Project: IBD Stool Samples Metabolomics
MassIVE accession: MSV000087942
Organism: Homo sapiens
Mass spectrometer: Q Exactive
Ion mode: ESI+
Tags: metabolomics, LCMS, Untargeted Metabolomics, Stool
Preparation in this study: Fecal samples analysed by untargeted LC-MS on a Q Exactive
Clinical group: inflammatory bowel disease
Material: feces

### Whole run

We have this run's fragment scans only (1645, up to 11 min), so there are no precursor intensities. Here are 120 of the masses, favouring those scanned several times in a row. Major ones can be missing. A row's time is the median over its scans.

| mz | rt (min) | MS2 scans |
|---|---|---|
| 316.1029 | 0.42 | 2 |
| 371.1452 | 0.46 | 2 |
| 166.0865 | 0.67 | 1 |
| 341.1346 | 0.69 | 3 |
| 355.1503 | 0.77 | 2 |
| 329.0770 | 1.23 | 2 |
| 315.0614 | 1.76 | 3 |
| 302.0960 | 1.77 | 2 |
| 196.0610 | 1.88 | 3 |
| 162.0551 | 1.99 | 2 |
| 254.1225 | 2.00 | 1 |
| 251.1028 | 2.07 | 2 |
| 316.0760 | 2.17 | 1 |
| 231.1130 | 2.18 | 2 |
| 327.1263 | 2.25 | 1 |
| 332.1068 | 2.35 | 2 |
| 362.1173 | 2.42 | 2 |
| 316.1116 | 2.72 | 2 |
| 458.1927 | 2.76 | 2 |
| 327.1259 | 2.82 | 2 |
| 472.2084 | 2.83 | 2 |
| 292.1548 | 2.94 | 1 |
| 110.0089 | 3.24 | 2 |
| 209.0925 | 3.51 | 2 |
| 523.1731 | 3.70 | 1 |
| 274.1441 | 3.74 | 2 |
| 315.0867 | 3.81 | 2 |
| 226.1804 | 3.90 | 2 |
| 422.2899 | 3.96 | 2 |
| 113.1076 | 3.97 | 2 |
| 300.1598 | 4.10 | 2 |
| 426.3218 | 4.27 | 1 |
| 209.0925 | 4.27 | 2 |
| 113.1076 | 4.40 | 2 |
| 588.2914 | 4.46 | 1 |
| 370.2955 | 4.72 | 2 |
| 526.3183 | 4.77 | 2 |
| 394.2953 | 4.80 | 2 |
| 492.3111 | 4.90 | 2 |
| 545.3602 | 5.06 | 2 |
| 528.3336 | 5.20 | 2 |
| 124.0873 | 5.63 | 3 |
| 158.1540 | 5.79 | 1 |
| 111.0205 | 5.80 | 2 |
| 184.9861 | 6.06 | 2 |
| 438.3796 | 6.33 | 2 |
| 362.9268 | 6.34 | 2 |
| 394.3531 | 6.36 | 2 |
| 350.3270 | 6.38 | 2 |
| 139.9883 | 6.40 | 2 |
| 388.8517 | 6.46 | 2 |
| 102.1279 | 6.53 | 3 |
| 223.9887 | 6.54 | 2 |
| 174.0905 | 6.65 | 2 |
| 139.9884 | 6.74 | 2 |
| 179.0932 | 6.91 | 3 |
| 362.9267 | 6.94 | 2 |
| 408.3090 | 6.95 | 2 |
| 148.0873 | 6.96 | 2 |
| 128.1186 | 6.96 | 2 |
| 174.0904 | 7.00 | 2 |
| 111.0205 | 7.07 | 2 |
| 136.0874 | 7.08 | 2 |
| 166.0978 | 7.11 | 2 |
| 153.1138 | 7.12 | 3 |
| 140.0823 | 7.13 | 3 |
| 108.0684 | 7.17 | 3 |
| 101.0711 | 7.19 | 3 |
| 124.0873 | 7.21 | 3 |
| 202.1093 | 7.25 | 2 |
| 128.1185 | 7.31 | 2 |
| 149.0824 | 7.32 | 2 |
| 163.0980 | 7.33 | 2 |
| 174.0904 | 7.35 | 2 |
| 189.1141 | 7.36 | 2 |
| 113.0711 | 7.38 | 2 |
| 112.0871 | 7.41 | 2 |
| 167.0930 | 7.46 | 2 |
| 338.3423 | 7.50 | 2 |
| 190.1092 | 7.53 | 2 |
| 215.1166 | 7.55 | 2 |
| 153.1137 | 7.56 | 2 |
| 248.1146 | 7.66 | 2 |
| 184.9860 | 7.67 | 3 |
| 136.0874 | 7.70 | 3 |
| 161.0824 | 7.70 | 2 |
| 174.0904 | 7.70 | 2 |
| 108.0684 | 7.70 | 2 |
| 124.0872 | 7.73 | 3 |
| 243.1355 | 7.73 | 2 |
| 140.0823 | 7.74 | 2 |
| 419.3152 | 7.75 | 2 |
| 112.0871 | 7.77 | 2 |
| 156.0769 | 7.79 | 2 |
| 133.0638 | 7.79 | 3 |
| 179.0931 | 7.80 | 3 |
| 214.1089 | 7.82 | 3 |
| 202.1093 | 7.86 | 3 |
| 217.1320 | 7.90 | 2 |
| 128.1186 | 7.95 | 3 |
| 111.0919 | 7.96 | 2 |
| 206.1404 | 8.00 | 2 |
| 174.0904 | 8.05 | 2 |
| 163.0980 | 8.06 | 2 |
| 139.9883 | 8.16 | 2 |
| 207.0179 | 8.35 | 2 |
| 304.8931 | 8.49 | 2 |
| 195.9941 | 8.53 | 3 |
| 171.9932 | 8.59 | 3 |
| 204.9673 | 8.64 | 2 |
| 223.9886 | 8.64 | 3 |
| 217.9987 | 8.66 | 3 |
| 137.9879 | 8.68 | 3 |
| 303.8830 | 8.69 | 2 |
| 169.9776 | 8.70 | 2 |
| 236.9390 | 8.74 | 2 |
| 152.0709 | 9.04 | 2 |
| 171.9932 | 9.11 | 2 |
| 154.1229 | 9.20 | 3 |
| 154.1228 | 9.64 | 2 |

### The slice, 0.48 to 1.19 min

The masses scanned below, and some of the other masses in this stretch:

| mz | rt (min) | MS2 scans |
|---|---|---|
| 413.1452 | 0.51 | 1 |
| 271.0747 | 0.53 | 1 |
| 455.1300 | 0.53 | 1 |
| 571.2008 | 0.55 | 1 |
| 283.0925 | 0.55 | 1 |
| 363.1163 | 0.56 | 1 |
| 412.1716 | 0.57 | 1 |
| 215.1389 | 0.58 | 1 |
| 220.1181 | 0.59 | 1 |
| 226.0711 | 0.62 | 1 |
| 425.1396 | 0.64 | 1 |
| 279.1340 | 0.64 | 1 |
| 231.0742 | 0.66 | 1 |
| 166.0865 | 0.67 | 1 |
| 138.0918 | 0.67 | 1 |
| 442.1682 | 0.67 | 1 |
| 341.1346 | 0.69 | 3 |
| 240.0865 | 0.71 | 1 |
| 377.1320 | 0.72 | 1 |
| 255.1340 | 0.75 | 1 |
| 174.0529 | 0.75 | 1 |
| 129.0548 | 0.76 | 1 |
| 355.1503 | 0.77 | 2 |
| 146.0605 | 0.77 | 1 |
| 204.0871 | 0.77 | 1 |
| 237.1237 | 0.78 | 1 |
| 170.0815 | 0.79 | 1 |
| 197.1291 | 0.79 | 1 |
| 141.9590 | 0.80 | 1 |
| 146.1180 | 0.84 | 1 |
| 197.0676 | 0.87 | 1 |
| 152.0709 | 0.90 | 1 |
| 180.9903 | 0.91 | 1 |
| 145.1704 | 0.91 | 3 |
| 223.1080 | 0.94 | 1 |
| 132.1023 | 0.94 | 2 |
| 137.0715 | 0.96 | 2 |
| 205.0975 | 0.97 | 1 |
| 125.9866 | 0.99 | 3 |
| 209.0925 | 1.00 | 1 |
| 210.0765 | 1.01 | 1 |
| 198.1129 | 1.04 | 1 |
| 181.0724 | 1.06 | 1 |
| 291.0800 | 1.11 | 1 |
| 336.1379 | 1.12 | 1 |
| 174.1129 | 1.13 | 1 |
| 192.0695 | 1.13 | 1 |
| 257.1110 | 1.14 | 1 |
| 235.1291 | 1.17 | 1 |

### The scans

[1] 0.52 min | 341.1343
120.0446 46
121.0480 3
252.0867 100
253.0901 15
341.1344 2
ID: C15H21N2O7+; most likely C15H20N2O7 as [M+H]+. No structure assigned. Class: Benzene and substituted derivatives.
Possible structures for C15H20N2O7 [M+H]+ (probability):
- CC(NC(=O)c1ccc(NC2OCC(O)C(O)C2O)cc1)C(=O)O (in silico) 0.15
- O=C(O)CCNC(=O)c1ccc(NC2OCC(O)C(O)C2O)cc1 (in silico) 0.03
- none of these 0.82
Fragment ions:
- 120.0446 C7H6NO+
- 252.0867 C12H14NO5+ (C3H7NO2 lost)
- 341.1344 C15H21N2O7+ (precursor)

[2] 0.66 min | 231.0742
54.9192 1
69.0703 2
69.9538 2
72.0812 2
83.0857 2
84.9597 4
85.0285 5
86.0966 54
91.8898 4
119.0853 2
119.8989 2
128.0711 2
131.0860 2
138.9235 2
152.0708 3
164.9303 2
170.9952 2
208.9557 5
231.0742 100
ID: Tentative composition C10H12N2NaO3+. Another ion of the same compound would help confirm this.

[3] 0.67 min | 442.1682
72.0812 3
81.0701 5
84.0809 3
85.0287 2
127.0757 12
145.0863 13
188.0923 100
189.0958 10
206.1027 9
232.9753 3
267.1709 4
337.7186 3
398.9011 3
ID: Low-mass fragments fit 145.0863 C7H13O3+, 127.0757 C7H11O2+.

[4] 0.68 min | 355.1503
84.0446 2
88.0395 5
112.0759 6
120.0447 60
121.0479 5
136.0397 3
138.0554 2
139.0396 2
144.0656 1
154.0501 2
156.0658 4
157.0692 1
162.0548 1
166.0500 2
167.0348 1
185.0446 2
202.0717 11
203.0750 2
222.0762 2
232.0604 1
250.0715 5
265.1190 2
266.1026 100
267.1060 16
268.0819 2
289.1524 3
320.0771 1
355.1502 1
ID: C16H23N2O7+; most likely C16H22N2O7 as [M+H]+. No structure assigned. Class: Benzene and substituted derivatives.
Possible structures for C16H22N2O7 [M+H]+ (probability):
- CC(NC(=O)c1ccc(NC2OC(C)C(O)C(O)C2O)cc1)C(=O)O (in silico) 0.15
- none of these 0.85
Fragment ions:
- 88.0395 C3H6NO2+
- 112.0759 C6H10NO+
- 120.0447 C7H6NO+
- 156.0658 C7H10NO3+ (C9H13NO4 lost)
- 202.0717 C8H12NO5+ (C8H11NO2 lost)
- 250.0715 C12H12NO5+ (C4H11NO2 lost)
- 266.1026 C13H16NO5+ (C3H7NO2 lost)
- 355.1502 C16H23N2O7+ (precursor)

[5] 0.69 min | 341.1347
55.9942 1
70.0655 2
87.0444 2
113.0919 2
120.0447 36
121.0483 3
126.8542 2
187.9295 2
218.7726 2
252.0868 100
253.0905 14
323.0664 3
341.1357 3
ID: C15H21N2O7+; most likely C15H20N2O7 as [M+H]+. No structure assigned. Class: Benzene and substituted derivatives.
Possible structures for C15H20N2O7 [M+H]+ (probability):
- CC(NC(=O)c1ccc(NC2OCC(O)C(O)C2O)cc1)C(=O)O (in silico) 0.15
- O=C(O)CCNC(=O)c1ccc(NC2OCC(O)C(O)C2O)cc1 (in silico) 0.03
- none of these 0.82
Fragment ions:
- 120.0447 C7H6NO+
- 252.0868 C12H14NO5+ (C3H7NO2 lost)
- 341.1357 C15H21N2O7+ (precursor)

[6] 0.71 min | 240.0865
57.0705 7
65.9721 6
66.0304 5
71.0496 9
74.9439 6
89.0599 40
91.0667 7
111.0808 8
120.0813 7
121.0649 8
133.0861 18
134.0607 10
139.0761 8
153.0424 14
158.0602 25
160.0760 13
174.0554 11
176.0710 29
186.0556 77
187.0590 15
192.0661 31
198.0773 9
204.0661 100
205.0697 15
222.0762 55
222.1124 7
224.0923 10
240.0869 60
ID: C11H14NO5+; most likely C11H13NO5 as [M+H]+. No structure assigned.
Fragment ions:
- 57.0705 C4H9+ (C7H5NO5 lost)
- 71.0496 C4H7O+ (C7H7NO4 lost)
- 89.0599 C4H9O2+ (C7H5NO3 lost)
- 111.0808 C7H11O+ (C4H3NO4 lost)
- 120.0813 C8H10N+ (C3H4O5 lost)
- 121.0649 C8H9O+ (C3H5NO4 lost)
- 134.0607 C8H8NO+ (C3H6O4 lost)
- 139.0761 C8H11O2+ (C3H3NO3 lost)
- 153.0424 C7H7NO3+•
- 158.0602 C10H8NO+
- 160.0760 C10H10NO+ (CH4O4 lost)
- 174.0554 C10H8NO2+
- 176.0710 C10H10NO2+ (CH2O2 + H2O lost)
- 186.0556 C11H8NO2+ (3 H2O lost)
- 192.0661 C10H10NO3+ (CH4O2 lost)
- 198.0773 C9H12NO4+ (C2H2O lost)
- 204.0661 C11H10NO3+ (2 H2O lost)
- 222.0762 C11H12NO4+ (H2O lost)
- 240.0869 C11H14NO5+ (precursor)

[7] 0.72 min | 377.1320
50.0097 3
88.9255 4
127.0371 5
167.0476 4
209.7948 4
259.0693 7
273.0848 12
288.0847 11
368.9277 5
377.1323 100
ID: Elutes with scan 4, and the two masses fit one molecule, C16H22N2O7, as [M+H]+ there and [M+Na]+ here. That would make the ion C16H22N2NaO7+.
Fragment ions:
- 127.0371 C4H8NaO3+
- 167.0476 C10H8NaO+
- 259.0693 C11H12N2NaO4+ (C5H10O3 lost)
- 273.0848 C12H14N2NaO4+ (C4H8O3 lost)
- 288.0847 C13H15NNaO5+ (C3H7NO2 lost)
- 377.1323 C16H22N2NaO7+ (precursor)

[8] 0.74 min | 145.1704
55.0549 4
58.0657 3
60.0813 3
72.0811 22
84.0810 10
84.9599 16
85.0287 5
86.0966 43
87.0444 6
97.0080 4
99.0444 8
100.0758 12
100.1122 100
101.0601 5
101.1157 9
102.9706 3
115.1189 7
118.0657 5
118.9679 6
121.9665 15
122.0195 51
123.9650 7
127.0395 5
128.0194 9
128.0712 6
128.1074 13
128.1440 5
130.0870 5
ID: C8H21N2+; most likely C8H20N2 as [M+H]+. No structure assigned. Class: Organonitrogen compounds.
Fragment ions:
- 72.0811 C4H10N+ (C4H11N lost)
- 86.0966 C5H12N+ (C3H9N lost)
- 100.1122 C6H14N+ (C2H7N lost)
- 128.1440 C8H18N+ (NH3 lost)

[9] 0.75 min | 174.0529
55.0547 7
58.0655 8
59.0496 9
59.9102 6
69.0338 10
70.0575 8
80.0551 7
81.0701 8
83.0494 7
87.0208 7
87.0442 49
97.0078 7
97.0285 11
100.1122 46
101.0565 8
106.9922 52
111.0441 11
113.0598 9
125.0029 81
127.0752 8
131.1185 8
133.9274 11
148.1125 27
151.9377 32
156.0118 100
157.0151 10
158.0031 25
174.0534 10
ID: Tentative composition C8H9NNaO2+. Another ion of the same compound would help confirm this. Some main peaks are unassigned, so the spectrum may be mixed.

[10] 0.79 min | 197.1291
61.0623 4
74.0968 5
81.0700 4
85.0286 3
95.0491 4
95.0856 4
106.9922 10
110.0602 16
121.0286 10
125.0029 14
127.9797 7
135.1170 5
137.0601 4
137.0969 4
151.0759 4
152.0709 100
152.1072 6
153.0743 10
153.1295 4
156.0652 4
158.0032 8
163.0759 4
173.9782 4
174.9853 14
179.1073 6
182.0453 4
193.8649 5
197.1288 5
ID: Ion formula C10H17N2O2+; adduct and structure open.
Possible structures for C10H13NO2 [M+NH4]+ (probability):
- phenacetin, CCOc1ccc(NC(C)=O)cc1 0.48
- 3,4-Methylenedioxyamphetamine (MDA), CC(N)Cc1ccc2c(c1)OCO2 0.04
- none of these 0.48
Fragment ions:
- 74.0968 C4H12N+ (C6H5NO2 lost)
- 95.0491 C6H7O+ (C4H10N2O lost)
- 95.0856 C7H11+ (C3H6N2O2 lost)
- 110.0602 C6H8NO+ (C4H9NO lost)
- 151.0759 C9H11O2+ (CH6N2 lost)
- 152.0709 C8H10NO2+ (C2H7N lost)
- 152.1072 C9H14NO+ (CH3NO lost)
- 197.1288 C10H17N2O2+ (precursor)

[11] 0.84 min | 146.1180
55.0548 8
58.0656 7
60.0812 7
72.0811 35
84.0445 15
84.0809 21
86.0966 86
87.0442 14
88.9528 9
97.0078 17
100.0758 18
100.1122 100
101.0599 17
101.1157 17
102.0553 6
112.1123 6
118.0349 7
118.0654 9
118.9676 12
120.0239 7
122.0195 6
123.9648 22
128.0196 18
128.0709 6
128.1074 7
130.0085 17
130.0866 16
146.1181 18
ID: Ion formula C7H16NO2+; adduct and structure open. Class: Carboxylic acids and derivatives.
Fragment ions:
- 55.0548 C4H7+ (C3H9NO2 lost)
- 58.0656 C3H8N+ (C4H8O2 lost)
- 60.0812 C3H10N+ (C4H6O2 lost)
- 72.0811 C4H10N+ (C3H6O2 lost)
- 84.0445 C4H6NO+
- 84.0809 C5H10N+ (C2H6O2 lost)
- 86.0966 C5H12N+ (C2H4O2 lost)
- 87.0442 C4H7O2+ (C3H9N lost)
- 100.0758 C5H10NO+ (C2H6O lost)
- 100.1122 C6H14N+ (CH2O2 lost)
- 101.0599 C5H9O2+ (C2H7N lost)
- 102.0553 C4H8NO2+ (C3H8 lost)
- 128.1074 C7H14NO+ (H2O lost)
- 130.0866 C6H12NO2+ (CH4 lost)
- 146.1181 C7H16NO2+ (precursor)

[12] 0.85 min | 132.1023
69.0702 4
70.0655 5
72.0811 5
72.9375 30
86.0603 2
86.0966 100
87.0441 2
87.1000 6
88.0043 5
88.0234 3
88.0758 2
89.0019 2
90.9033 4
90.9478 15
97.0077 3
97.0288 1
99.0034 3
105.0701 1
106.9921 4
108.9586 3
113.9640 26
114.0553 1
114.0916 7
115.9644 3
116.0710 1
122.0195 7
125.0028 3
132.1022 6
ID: C6H14NO2+; most likely C6H13NO2 as [M+H]+. No structure assigned. Class: Carboxylic acids and derivatives.
Possible structures for C6H13NO2 [M+H]+ (probability):
- Leucine, CC(C)CC(N)C(=O)O 0.29
- Isoleucine, CCC(C)C(N)C(=O)O 0.12
- Norleucine, CCCCC(N)C(=O)O 0.05
- none of these 0.54
Fragment ions:
- 69.0702 C5H9+ (CH5NO2 lost)
- 70.0655 C4H8N+ (C2H6O2 lost)
- 72.0811 C4H10N+ (C2H4O2 lost)
- 86.0966 C5H12N+ (CH2O2 lost)
- 114.0916 C6H12NO+ (H2O lost)
- 132.1022 C6H14NO2+ (precursor)

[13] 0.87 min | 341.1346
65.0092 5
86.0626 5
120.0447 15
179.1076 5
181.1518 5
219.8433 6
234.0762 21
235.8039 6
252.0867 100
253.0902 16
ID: C15H21N2O7+; most likely C15H20N2O7 as [M+H]+. No structure assigned. Class: Benzene and substituted derivatives.
Possible structures for C15H20N2O7 [M+H]+ (probability):
- CC(NC(=O)c1ccc(NC2OCC(O)C(O)C2O)cc1)C(=O)O (in silico) 0.15
- O=C(O)CCNC(=O)c1ccc(NC2OCC(O)C(O)C2O)cc1 (in silico) 0.03
- none of these 0.82
Fragment ions:
- 120.0447 C7H6NO+
- 179.1076 C11H15O2+ (C4H6N2O5 lost)
- 234.0762 C12H12NO4+ (C3H9NO3 lost)
- 252.0867 C12H14NO5+ (C3H7NO2 lost)

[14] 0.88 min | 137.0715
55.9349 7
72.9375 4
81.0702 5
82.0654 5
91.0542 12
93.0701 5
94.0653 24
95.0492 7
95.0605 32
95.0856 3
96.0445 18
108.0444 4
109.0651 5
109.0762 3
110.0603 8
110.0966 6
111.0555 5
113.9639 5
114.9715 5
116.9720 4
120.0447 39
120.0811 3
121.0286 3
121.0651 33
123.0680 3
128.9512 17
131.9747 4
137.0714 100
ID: Ion formula C7H9N2O+; adduct and structure open.
Fragment ions:
- 81.0702 C6H9+ (CN2O lost)
- 82.0654 C5H8N+ (C2HNO lost)
- 94.0653 C6H8N+ (HNCO lost)
- 95.0492 C6H7O+ (CH2N2 lost)
- 95.0605 C5H7N2+ (C2H2O lost)
- 96.0445 C5H6NO+ (C2H3N lost)
- 108.0444 C6H6NO+ (CH3N lost)
- 109.0762 C6H9N2+ (CO lost)
- 110.0603 C6H8NO+ (HCN lost)
- 111.0555 C5H7N2O+ (C2H2 lost)
- 120.0447 C7H6NO+ (NH3 lost)
- 137.0714 C7H9N2O+ (precursor)

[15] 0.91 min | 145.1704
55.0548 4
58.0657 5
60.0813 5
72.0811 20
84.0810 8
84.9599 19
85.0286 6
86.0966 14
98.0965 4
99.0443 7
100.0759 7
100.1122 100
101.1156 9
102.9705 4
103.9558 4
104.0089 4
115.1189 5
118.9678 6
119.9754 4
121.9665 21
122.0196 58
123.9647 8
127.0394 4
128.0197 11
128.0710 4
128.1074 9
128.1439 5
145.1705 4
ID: C8H21N2+; most likely C8H20N2 as [M+H]+. No structure assigned. Class: Organonitrogen compounds.
Fragment ions:
- 58.0657 C3H8N+ (C5H13N lost)
- 60.0813 C3H10N+ (C5H11N lost)
- 72.0811 C4H10N+ (C4H11N lost)
- 86.0966 C5H12N+ (C3H9N lost)
- 100.1122 C6H14N+ (C2H7N lost)
- 128.1439 C8H18N+ (NH3 lost)
- 145.1705 C8H21N2+ (precursor)

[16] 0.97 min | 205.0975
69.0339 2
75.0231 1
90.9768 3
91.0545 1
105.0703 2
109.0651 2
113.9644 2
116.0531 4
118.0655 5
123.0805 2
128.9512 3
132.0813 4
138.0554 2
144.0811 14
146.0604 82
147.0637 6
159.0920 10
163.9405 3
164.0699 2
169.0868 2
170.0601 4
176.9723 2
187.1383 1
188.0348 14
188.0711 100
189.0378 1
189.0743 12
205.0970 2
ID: Tryptophan, C11H12N2O2, [M+H]+, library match (level 2). SMILES NC(Cc1c[nH]c2ccccc12)C(=O)O Ambiguous: O=C(O)CNCc1c[nH]c2ccccc12 fits too. Class: Organoheterocyclic compounds / Indoles and derivatives.
Fragment ions:
- 118.0655 C8H8N+ (C3H5NO2 lost)
- 132.0813 C9H10N+ (C2H3NO2 lost)
- 144.0811 C10H10N+ (CH3NO2 lost)
- 146.0604 C9H8NO+ (C2H5NO lost)
- 159.0920 C10H11N2+ (CH2O2 lost)
- 170.0601 C11H8NO+ (H2O + NH3 lost)
- 188.0711 C11H10NO2+ (NH3 lost)
- 205.0970 C11H13N2O2+ (precursor)

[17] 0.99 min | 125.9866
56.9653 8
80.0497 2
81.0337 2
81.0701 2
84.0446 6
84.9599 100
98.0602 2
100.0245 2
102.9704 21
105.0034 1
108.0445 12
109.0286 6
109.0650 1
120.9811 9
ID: Likely calcium adduct ion: CaC3H4NO2+.

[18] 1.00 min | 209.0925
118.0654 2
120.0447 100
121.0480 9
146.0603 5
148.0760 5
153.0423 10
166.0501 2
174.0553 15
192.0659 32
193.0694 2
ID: Ion formula C10H13N2O3+; adduct and structure open.
Possible structures for C10H12N2O3 [M+H]+ (probability):
- 2-[(4-aminobenzoyl)amino]propanoic acid, CC(NC(=O)c1ccc(N)cc1)C(=O)O 0.08
- 4-Aminobenzoyl-(beta)-alanine, Nc1ccc(C(=O)NCCC(=O)O)cc1 0.08
- none of these 0.84
Fragment ions:
- 120.0447 C7H6NO+ (C3H7NO2 lost)
- 146.0603 C9H8NO+ (CH5NO2 lost)
- 148.0760 C9H10NO+ (CH3NO2 lost)
- 153.0423 C7H7NO3+•
- 174.0553 C10H8NO2+ (H2O + NH3 lost)
- 192.0659 C10H10NO3+ (NH3 lost)

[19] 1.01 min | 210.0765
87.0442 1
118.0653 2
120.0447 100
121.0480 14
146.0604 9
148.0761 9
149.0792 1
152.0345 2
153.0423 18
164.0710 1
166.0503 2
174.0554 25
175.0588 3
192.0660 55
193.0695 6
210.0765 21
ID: C10H12NO4+; most likely C10H11NO4 as [M+H]+. No structure assigned.
Possible structures for C10H11NO4 [M+H]+ (probability):
- CC(=O)CNc1cc(C(=O)O)ccc1O 0.23
- none of these 0.77
Fragment ions:
- 120.0447 C7H6NO+ (C3H6O3 lost)
- 146.0604 C9H8NO+ (CH2O2 + H2O lost)
- 148.0761 C9H10NO+ (CH2O3 lost)
- 153.0423 C7H7NO3+•
- 174.0554 C10H8NO2+ (2 H2O lost)
- 192.0660 C10H10NO3+ (H2O lost)
- 210.0765 C10H12NO4+ (precursor)

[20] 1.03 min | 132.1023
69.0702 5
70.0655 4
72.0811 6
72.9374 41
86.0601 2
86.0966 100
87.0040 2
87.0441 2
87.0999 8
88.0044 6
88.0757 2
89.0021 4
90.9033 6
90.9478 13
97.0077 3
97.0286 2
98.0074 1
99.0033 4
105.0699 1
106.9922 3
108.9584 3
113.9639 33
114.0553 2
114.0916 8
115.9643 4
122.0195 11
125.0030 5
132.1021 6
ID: C6H14NO2+; most likely C6H13NO2 as [M+H]+. No structure assigned. Class: Carboxylic acids and derivatives.
Possible structures for C6H13NO2 [M+H]+ (probability):
- Leucine, CC(C)CC(N)C(=O)O 0.29
- Isoleucine, CCC(C)C(N)C(=O)O 0.12
- Norleucine, CCCCC(N)C(=O)O 0.05
- none of these 0.54
Fragment ions:
- 69.0702 C5H9+ (CH5NO2 lost)
- 72.0811 C4H10N+ (C2H4O2 lost)
- 86.0966 C5H12N+ (CH2O2 lost)
- 114.0916 C6H12NO+ (H2O lost)
- 132.1021 C6H14NO2+ (precursor)

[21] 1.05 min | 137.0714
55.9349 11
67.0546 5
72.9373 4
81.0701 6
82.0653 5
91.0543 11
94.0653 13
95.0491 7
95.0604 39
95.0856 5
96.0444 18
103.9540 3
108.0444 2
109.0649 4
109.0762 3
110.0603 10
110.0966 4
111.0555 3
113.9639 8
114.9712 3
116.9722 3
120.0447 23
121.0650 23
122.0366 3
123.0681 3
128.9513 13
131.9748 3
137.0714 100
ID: Ion formula C7H9N2O+; adduct and structure open.
Fragment ions:
- 67.0546 C5H7+ (C2H2N2O lost)
- 81.0701 C6H9+ (CN2O lost)
- 82.0653 C5H8N+ (C2HNO lost)
- 94.0653 C6H8N+ (HNCO lost)
- 95.0491 C6H7O+ (CH2N2 lost)
- 95.0604 C5H7N2+ (C2H2O lost)
- 96.0444 C5H6NO+ (C2H3N lost)
- 108.0444 C6H6NO+ (CH3N lost)
- 109.0762 C6H9N2+ (CO lost)
- 110.0603 C6H8NO+ (HCN lost)
- 111.0555 C5H7N2O+ (C2H2 lost)
- 120.0447 C7H6NO+ (NH3 lost)
- 137.0714 C7H9N2O+ (precursor)

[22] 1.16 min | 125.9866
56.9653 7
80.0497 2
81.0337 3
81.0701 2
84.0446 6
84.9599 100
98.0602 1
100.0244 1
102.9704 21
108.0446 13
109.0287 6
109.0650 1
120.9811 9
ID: Likely calcium adduct ion: CaC3H4NO2+.

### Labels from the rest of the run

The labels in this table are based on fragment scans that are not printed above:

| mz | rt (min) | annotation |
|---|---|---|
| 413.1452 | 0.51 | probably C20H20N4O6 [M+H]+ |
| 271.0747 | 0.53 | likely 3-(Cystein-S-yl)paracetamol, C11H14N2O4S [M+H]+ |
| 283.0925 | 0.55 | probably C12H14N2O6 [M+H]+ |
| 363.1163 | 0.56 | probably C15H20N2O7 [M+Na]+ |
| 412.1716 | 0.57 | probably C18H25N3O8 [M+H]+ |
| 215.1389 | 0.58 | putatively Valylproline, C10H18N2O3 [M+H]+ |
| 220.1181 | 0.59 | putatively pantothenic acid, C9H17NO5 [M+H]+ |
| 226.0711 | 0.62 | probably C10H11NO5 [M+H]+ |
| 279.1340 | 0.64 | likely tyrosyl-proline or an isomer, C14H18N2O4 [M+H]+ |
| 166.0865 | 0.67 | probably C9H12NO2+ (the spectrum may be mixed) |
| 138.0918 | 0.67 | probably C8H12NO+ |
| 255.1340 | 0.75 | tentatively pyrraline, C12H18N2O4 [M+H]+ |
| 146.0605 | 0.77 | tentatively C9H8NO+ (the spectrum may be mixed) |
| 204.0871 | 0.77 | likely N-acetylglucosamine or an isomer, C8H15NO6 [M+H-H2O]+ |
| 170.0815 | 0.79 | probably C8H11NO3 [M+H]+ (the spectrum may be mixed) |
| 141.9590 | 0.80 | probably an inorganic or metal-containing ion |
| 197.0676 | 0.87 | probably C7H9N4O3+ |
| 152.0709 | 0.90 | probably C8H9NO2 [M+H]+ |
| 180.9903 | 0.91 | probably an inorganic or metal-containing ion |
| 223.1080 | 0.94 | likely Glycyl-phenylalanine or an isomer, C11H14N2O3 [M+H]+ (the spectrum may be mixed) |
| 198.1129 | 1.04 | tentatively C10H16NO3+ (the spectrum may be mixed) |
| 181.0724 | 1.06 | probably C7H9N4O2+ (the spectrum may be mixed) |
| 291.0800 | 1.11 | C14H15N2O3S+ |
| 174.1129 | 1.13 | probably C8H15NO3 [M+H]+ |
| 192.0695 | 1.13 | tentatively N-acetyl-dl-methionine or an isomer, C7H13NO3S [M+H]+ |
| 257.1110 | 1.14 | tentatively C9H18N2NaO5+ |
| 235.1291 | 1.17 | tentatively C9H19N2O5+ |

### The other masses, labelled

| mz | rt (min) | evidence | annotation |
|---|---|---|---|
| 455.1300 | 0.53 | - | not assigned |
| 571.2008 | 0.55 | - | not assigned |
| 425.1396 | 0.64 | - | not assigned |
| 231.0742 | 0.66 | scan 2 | tentatively C10H12N2NaO3+ |
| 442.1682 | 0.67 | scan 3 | not assigned |
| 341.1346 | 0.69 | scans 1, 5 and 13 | probably C15H20N2O7 [M+H]+ |
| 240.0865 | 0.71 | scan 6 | probably C11H13NO5 [M+H]+ |
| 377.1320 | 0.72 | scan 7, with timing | probably [M+Na]+ of the molecule that gives 355.1503 (C16H22N2O7) |
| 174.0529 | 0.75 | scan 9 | tentatively C8H9NNaO2+ (the spectrum may be mixed) |
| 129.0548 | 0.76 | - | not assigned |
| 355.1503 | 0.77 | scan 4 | probably C16H22N2O7 [M+H]+ |
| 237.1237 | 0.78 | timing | probably [M+H-H2O]+ of the molecule that gives 255.1340 (tentatively pyrraline) |
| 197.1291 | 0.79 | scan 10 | C10H17N2O2+ |
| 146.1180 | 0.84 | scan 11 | C7H16NO2+ |
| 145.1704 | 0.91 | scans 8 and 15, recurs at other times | probably C8H20N2 [M+H]+ (perhaps background, or a peak's tail) |
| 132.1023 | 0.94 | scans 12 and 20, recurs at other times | probably C6H13NO2 [M+H]+ (perhaps background, or a peak's tail) |
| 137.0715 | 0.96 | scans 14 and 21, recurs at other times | C7H9N2O+ (perhaps background, or a peak's tail) |
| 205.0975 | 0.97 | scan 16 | putatively Tryptophan or an isomer, C11H12N2O2 [M+H]+ |
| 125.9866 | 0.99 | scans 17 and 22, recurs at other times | probably a calcium adduct ion (perhaps background, or a peak's tail) |
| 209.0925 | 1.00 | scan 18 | C10H13N2O3+ |
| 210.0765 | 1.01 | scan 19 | probably C10H11NO4 [M+H]+ |
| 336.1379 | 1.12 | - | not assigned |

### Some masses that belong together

- At 0.75 min, 2 masses probably come from one molecule, tentatively pyrraline (C12H18N2O4): 255.1340 [M+H]+ and 237.1237 [M+H-H2O]+.
- At 0.77 min, 2 masses probably come from one molecule, C16H22N2O7: 355.1503 [M+H]+ and 377.1320 [M+Na]+.